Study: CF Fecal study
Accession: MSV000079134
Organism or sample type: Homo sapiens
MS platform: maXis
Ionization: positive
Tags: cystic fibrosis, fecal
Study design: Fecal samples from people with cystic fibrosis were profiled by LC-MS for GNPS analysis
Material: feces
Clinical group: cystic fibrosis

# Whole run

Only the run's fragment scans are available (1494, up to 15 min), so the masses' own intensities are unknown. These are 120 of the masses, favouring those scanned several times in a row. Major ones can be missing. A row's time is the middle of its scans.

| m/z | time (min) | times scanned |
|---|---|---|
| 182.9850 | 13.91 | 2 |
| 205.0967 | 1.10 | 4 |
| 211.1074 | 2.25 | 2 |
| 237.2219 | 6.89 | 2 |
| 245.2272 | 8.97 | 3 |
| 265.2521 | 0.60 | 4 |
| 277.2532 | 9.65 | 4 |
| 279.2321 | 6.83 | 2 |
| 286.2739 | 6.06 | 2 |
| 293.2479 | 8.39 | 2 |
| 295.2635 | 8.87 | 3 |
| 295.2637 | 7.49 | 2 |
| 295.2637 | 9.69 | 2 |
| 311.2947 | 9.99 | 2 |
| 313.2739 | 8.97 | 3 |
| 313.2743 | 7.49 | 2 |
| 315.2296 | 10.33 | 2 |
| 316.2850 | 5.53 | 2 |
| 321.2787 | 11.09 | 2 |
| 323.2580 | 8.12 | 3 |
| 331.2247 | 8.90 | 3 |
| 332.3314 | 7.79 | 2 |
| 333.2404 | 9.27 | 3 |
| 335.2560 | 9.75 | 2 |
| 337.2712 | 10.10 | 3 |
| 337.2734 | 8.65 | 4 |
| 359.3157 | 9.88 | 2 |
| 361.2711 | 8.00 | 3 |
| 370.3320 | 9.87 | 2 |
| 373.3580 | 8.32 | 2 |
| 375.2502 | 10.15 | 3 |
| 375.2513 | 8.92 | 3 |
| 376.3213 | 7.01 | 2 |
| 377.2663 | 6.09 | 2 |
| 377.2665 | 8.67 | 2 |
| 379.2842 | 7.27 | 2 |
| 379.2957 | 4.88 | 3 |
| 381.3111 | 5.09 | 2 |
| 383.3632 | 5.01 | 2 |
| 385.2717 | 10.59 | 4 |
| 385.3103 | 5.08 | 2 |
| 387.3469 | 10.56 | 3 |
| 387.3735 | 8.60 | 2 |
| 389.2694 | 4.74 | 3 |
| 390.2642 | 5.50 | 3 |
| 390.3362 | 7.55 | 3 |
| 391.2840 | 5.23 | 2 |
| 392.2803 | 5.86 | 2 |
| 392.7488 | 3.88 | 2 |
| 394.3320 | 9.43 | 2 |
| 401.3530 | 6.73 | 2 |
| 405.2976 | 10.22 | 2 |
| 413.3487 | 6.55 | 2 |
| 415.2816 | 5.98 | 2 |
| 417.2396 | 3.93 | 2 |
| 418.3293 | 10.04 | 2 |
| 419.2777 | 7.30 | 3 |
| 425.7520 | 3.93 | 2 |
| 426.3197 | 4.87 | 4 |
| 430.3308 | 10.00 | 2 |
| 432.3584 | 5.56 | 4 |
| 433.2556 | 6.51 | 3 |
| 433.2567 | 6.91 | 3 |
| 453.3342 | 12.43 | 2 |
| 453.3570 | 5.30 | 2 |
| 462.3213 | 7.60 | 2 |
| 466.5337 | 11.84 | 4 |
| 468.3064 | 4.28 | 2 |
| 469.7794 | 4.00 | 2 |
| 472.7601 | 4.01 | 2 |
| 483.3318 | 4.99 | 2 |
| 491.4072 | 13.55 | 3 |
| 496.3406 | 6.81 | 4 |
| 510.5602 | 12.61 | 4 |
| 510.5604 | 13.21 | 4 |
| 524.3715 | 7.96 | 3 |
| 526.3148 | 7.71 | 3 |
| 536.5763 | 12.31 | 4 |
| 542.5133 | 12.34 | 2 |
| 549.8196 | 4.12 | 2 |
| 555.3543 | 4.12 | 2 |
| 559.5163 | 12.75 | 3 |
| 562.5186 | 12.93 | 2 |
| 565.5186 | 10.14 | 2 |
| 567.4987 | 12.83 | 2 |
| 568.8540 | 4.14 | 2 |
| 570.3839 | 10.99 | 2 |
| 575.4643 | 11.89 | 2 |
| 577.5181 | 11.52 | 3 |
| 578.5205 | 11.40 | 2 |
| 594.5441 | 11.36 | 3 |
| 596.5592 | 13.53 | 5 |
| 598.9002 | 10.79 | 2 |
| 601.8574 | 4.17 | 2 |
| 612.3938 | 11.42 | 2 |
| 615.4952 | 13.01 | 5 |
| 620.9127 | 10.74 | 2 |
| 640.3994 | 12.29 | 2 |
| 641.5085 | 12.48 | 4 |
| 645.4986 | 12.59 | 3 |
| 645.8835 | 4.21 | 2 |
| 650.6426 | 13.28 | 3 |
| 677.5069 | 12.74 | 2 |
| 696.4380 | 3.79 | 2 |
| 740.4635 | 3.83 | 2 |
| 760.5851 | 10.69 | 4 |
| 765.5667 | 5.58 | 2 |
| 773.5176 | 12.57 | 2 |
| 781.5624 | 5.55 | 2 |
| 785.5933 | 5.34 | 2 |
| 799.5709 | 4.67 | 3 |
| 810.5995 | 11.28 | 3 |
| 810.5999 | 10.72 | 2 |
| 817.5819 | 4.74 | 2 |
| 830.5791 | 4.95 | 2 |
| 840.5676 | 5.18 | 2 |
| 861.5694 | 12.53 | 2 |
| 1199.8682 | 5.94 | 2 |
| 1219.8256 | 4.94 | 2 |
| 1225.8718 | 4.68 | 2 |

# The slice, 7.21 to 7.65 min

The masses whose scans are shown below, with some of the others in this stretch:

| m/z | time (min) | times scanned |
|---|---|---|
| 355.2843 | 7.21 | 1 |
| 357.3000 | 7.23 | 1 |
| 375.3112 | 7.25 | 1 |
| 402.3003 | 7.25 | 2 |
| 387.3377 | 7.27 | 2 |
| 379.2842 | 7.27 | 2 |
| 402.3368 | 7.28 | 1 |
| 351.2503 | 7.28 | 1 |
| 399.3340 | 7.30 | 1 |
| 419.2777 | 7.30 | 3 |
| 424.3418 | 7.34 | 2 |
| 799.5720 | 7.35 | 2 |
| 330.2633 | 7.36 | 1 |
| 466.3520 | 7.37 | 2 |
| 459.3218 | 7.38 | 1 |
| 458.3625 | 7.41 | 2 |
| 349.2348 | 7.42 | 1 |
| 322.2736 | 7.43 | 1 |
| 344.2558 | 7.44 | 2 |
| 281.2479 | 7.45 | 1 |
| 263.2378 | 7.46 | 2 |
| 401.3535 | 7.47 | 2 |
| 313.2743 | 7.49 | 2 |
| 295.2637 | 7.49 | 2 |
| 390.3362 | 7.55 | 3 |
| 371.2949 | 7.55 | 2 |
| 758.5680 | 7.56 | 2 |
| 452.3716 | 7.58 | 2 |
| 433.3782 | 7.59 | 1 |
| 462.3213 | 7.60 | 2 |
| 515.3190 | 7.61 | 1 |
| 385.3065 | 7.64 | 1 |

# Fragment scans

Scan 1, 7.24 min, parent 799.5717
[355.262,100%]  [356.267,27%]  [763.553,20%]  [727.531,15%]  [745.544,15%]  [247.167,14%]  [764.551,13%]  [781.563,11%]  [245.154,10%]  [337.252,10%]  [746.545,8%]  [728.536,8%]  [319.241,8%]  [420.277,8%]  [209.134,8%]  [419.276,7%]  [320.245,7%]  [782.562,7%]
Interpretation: Precursor loses H2O to 781.563, 2 H2O to 763.553. Assigned ions: 781.563 C48H77O8+, 763.553 C48H75O7+, 745.544 C48H73O6+, 727.531 C48H71O5+, 355.262 C24H35O2+, 245.154 C16H21O2+. Tentatively CC(CCC(=O)OC1CCC2(C)C(C1)CC(O)C1C2CC(O)C2(C)C(C(C)CCC(=O)O)CCC12)C1CCC2C3C(O)CC4CC(O)CCC4(C)C3CC(O)C12C or a related isomer (C48H78O9, [M+H]+).
Possible structures for C48H78O9 [M+H]+ (probability):
CC(CCC(=O)OC1CCC2(C)C(C1)CC(O)C1C2CC(O)C2(C)C(C(C)CCC(=O)O)CCC12)C1CCC2C3C(O)CC4CC(O)CCC4(C)C3CC(O)C12C (29%)
CC(CCC(=O)OC(=O)CCC(C)C1CCC2C3C(O)CC4CC(O)CCC4(C)C3CC(O)C12C)C1CCC2C3C(O)CC4CC(O)CCC4(C)C3CC(O)C12C (7%)
other (64%)

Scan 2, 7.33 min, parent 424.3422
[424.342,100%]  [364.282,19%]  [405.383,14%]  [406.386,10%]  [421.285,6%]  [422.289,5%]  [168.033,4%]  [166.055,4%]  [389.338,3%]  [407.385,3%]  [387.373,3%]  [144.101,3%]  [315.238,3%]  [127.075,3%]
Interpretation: Tentative composition C25H46NO4+.

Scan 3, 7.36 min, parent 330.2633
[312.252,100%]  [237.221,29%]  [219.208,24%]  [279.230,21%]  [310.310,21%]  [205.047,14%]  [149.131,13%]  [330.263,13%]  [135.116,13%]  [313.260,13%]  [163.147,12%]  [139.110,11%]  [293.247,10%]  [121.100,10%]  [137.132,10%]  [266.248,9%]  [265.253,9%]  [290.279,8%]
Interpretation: Precursor loses H2O to 312.252. Assigned product ions: 312.252 C18H34NO3+, 237.221 C16H29O+, 163.147 C12H19+, 135.116 C10H15+. Likely 3-hydroxyhexadecanoyl glycine, CCCCCCCCCCCCCC(O)CC(=O)NCC(=O)O or a close isomer (C18H35NO4, [M+H]+).

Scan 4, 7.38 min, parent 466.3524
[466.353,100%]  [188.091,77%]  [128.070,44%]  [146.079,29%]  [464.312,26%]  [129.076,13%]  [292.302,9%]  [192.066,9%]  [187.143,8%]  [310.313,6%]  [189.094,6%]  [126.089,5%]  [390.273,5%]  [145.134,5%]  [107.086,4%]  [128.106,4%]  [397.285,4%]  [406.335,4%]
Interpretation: Small ions: 145.134 C7H17N2O+, 107.086 C8H11+. Formula: undetermined. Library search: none.

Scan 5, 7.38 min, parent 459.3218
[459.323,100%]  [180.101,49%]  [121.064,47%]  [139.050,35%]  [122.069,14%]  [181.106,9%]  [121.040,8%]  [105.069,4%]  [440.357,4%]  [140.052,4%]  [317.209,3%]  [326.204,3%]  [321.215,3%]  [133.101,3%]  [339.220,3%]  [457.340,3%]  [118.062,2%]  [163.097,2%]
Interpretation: Small ions: 139.050 C6H7N2O2+, 133.101 C10H13+, 105.069 C8H9+. Formula candidates: C27H43N2O4+ 0.28. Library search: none.

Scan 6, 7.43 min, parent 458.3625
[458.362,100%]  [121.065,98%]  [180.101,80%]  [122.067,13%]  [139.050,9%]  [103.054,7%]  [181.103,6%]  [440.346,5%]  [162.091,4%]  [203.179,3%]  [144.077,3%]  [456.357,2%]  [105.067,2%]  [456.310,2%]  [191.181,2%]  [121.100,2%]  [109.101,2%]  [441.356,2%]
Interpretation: Small ions: 139.050 C6H7N2O2+, 103.054 C8H7+. Formula: undetermined. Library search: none.

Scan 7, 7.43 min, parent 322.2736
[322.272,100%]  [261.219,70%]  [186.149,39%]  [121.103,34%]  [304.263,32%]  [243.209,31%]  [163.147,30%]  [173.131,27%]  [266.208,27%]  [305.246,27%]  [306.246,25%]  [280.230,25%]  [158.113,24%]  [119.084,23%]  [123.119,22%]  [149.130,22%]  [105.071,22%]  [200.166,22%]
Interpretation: Precursor loses NH3 to 305.246, H2O to 304.263. Fragments: 304.263 C20H34NO+, 261.219 C18H29O+, 186.149 C10H20NO2+. Ion formula C20H36NO2+; adduct and structure open.

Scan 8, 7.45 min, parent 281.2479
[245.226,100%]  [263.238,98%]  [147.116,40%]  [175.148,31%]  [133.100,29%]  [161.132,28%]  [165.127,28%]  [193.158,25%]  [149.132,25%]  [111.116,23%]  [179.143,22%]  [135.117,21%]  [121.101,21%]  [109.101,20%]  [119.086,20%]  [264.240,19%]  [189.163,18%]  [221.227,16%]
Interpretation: Precursor loses H2O to 263.238, 2 H2O to 245.226, C2H4O2 to 221.227. Ion C18H33O2+, likely [M+H]+ of C18H32O2; structure open.

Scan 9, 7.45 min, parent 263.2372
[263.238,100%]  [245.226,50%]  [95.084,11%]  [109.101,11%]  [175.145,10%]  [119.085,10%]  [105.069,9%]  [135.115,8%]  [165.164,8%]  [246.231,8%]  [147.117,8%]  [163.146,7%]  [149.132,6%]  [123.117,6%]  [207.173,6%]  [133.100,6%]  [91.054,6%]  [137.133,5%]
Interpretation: Appears at about the same time as scan 8, and the two masses fit one molecule, C18H32O2, as [M+H]+ there and [M+H-H2O]+ here. So this ion is probably C18H31O+.

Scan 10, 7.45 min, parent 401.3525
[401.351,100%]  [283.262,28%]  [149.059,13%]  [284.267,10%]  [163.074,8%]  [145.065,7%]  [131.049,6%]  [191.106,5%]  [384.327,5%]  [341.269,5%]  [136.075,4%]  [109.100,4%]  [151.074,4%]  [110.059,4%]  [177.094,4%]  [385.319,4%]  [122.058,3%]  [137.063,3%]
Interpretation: Precursor loses NH3 to 384.327. Formula: undetermined. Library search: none.

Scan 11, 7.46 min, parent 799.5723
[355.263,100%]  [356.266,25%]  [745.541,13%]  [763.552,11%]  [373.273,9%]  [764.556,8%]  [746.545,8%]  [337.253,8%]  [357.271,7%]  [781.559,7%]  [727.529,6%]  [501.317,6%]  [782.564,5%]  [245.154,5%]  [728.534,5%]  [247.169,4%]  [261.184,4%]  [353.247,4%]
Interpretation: Precursor loses 2 H2O to 763.552, 3 H2O to 745.541. Assigned ions: 763.552 C48H75O7+, 745.541 C48H73O6+, 355.263 C24H35O2+. Tentatively CC(CCC(=O)OC1CCC2(C)C(C1)CC(O)C1C2CC(O)C2(C)C(C(C)CCC(=O)O)CCC12)C1CCC2C3C(O)CC4CC(O)CCC4(C)C3CC(O)C12C or a related isomer (C48H78O9, [M+H]+).
Possible structures for C48H78O9 [M+H]+ (probability):
CC(CCC(=O)OC1CCC2(C)C(C1)CC(O)C1C2CC(O)C2(C)C(C(C)CCC(=O)O)CCC12)C1CCC2C3C(O)CC4CC(O)CCC4(C)C3CC(O)C12C (30%)
CC(CCC(=O)OC(=O)CCC(C)C1CCC2C3C(O)CC4CC(O)CCC4(C)C3CC(O)C12C)C1CCC2C3C(O)CC4CC(O)CCC4(C)C3CC(O)C12C (7%)
other (63%)

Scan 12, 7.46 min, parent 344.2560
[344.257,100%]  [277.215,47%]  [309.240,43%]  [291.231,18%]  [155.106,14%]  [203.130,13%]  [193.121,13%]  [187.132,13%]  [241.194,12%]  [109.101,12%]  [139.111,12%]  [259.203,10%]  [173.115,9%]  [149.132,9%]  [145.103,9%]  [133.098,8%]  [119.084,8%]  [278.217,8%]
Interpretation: Ion formula C20H35NNaO2+; adduct and structure open. Another ion of the same compound would help confirm this.

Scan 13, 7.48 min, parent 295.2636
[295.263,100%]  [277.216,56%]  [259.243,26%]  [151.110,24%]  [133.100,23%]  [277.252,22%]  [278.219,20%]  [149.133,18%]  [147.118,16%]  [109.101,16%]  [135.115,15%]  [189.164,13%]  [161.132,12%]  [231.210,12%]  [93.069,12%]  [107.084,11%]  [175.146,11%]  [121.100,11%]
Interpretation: Precursor loses H2O to 277.252, 2 H2O to 259.243. Ion formula C19H35O2+; adduct and structure open.

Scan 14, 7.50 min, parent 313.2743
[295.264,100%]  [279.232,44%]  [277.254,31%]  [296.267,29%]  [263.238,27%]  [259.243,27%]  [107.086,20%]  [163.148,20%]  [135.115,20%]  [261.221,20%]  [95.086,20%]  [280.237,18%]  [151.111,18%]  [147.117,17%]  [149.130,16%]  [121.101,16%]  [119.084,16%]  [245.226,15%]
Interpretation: Ion formula C19H37O3+; adduct and structure open.

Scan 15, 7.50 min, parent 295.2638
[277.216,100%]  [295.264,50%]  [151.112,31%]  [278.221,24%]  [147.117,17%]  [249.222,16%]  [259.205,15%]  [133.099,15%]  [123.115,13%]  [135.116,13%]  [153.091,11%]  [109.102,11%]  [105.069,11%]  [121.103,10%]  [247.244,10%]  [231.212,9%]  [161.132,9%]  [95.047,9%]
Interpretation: Precursor loses C2H6O to 249.222. Ion formula C19H35O2+; adduct and structure open. This scan alone may not settle the call.

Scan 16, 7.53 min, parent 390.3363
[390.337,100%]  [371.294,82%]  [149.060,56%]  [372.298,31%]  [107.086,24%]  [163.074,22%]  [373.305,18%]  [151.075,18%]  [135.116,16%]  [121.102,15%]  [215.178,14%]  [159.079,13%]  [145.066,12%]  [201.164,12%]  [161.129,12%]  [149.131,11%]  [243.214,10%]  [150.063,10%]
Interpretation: Tentative composition C25H44NO2+.

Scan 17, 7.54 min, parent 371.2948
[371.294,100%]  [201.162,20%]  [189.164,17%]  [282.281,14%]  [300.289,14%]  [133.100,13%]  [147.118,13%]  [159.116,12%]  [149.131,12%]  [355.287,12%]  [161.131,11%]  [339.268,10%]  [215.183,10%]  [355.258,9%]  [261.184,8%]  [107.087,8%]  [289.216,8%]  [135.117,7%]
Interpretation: Precursor loses CH4O to 339.268. Fragment formulas: 201.162 C15H21+, 189.164 C14H21+. Ion formula C25H39O2+; adduct and structure open.

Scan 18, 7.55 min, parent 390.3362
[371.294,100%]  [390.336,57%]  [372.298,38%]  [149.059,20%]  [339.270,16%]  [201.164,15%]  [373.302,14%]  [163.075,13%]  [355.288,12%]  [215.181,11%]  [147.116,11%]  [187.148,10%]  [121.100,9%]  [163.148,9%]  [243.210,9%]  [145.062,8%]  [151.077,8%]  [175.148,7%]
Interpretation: Tentative composition C25H44NO2+. This scan alone may not settle the call. Some main peaks are unassigned, so the spectrum may be mixed.

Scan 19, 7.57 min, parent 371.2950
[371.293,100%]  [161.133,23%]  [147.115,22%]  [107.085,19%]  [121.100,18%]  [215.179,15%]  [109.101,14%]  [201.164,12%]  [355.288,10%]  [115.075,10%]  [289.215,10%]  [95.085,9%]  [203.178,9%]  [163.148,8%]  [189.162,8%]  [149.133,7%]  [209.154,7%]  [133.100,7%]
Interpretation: Ion C25H39O2+, likely [M+H-2H2O]+ of C25H42O4; structure open.
Possible structures (probability):
COC(=O)CCC(C)C1CCC2C3CCC4CC(O)CCC4(C)C3C(O)CC12C as [M+H-2H2O]+ (6%)
COC(=O)CCC(C)C1CCC2C3CC(O)C4CC(O)CCC4(C)C3CCC12C as [M+H-2H2O]+ (5%)
COC(=O)CCC(C)C1CCC2C3C(O)CC4CC(O)CCC4(C)C3CCC12C as [M+H-2H2O]+ (5%)
COC(=O)CCC(C)C1CCC2C3CCC4C=CCCC4(C)C3CC(O)C12C as [M+H-H2O]+ (4%)
COC(=O)CCC(C)C1CCC2C3CCC4C=CCCC4(C)C3C=CC12C as [M+H]+ (3%)
other (77%)

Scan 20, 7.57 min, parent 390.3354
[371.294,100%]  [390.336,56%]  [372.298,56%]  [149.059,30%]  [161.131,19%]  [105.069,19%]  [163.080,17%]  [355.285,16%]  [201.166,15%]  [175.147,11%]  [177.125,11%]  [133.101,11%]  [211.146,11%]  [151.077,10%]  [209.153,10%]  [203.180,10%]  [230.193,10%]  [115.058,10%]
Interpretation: Tentative composition C25H44NO2+. This scan alone may not settle the call.

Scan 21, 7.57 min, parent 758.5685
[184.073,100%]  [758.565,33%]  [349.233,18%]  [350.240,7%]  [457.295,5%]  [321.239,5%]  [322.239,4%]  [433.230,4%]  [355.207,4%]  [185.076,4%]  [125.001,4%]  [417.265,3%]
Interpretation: Level 3: PC 34:2 | C42H80NO8P | [M+H]+.

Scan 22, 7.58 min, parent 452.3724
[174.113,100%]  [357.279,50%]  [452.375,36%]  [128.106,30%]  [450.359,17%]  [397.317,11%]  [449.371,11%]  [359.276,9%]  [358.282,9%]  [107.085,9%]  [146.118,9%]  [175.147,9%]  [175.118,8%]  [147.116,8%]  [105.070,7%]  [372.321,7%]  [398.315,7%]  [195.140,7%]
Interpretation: Small ions: 147.116 C11H15+, 146.118 C7H16NO2+, 107.085 C8H11+, 105.070 C8H9+. Formula candidates: C27H50NO4+ 0.68. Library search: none.

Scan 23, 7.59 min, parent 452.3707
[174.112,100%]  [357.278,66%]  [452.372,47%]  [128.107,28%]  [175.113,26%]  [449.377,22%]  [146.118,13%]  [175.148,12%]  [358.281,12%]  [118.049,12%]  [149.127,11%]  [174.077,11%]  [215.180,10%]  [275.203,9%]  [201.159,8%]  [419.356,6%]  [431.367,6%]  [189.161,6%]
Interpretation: Small ions: 149.127 C6H17N2O2+, 146.118 C7H16NO2+, 128.107 C7H14NO+, 118.049 C4H8NO3+. Formula candidates: C27H50NO4+ 0.20. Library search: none.

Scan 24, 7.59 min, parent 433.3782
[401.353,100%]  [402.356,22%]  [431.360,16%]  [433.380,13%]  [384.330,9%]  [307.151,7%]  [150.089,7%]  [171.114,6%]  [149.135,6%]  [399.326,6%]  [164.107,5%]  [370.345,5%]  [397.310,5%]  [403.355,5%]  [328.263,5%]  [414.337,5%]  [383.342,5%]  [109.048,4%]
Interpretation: Precursor loses CH4O to 401.353. Tentative composition C27H49N2O2+.

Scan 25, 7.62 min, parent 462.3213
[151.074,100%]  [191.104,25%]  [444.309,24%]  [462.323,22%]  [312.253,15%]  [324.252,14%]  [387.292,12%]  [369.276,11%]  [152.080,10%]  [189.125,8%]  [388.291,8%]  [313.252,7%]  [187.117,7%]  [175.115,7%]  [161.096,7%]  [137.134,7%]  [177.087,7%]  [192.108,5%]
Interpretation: Peaks explained: 444.309 C27H42NO4+, 324.252 C19H34NO3+, 312.253 C18H34NO3+, 151.074 C9H11O2+. Ion C27H44NO5+, likely [M+H]+ of C27H43NO5; structure open.
Possible structures for C27H43NO5 [M+H]+ (probability):
Cc1c(O)cc2c(c1C)OC(C)(CCCC(C)CCCC(C)CCC(=O)NCC(=O)O)CC2 (in silico) (20%)
other (80%)

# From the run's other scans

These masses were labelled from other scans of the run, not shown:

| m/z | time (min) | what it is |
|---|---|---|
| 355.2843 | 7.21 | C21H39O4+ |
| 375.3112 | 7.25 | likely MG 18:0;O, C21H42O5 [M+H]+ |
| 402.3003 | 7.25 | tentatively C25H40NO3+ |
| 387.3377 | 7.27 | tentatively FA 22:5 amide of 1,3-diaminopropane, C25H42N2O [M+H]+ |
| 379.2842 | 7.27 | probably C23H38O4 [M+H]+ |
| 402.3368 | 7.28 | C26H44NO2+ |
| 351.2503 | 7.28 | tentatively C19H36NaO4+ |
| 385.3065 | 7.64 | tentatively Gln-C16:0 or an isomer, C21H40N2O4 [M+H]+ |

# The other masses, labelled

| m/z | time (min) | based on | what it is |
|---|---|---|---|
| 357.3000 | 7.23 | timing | probably [M+H-H2O]+ of the molecule that gives 375.3112 (likely MG 18:0;O) |
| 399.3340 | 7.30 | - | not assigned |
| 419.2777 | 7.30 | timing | probably [M+2Na-H]+ of the molecule that gives 375.3112 (likely MG 18:0;O) |
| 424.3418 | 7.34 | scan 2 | tentatively C25H46NO4+ |
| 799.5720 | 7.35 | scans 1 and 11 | tentatively CC(CCC(=O)OC1CCC2(C)C(C1)CC(O)C1C2CC(O)C2(C)C(C(C)CCC(=O)O)CCC12)C1CCC2C3C(O)CC4CC(O)CCC4(C)C3CC(O)C12C or an isomer, C48H78O9 [M+H]+ |
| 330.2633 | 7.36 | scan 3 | likely 3-hydroxyhexadecanoyl glycine or an isomer, C18H35NO4 [M+H]+ |
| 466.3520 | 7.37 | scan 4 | not assigned |
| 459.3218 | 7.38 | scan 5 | not assigned |
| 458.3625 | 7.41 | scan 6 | not assigned |
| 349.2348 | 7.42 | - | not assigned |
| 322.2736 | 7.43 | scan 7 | probably C20H36NO2+ |
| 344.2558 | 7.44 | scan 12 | probably C20H35NNaO2+ |
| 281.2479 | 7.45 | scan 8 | probably C18H32O2 [M+H]+ |
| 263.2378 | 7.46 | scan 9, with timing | probably [M+H-H2O]+ of the molecule that gives 281.2479 (C18H32O2) |
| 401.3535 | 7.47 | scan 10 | not assigned |
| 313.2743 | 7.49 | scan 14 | C19H37O3+ |
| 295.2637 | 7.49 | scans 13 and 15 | probably C19H35O2+ |
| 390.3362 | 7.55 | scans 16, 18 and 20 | tentatively C25H44NO2+ |
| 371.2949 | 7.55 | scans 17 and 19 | probably C25H42O4 [M+H-2H2O]+ |
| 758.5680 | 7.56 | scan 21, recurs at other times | PC 34:2, C42H80NO8P [M+H]+ (perhaps background, or a peak's tail) |
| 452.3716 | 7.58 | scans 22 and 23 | not assigned |
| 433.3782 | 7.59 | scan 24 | tentatively C27H49N2O2+ |
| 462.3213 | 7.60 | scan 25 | probably C27H43NO5 [M+H]+ |
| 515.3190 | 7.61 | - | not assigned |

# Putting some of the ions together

- At 7.25 min, 3 masses probably come from one molecule, likely MG 18:0;O (C21H42O5): 375.3112 [M+H]+, 357.3000 [M+H-H2O]+ and 419.2777 [M+2Na-H]+.
- At 7.45 min, 2 masses probably come from one molecule, C18H32O2: 281.2479 [M+H]+ and 263.2378 [M+H-H2O]+.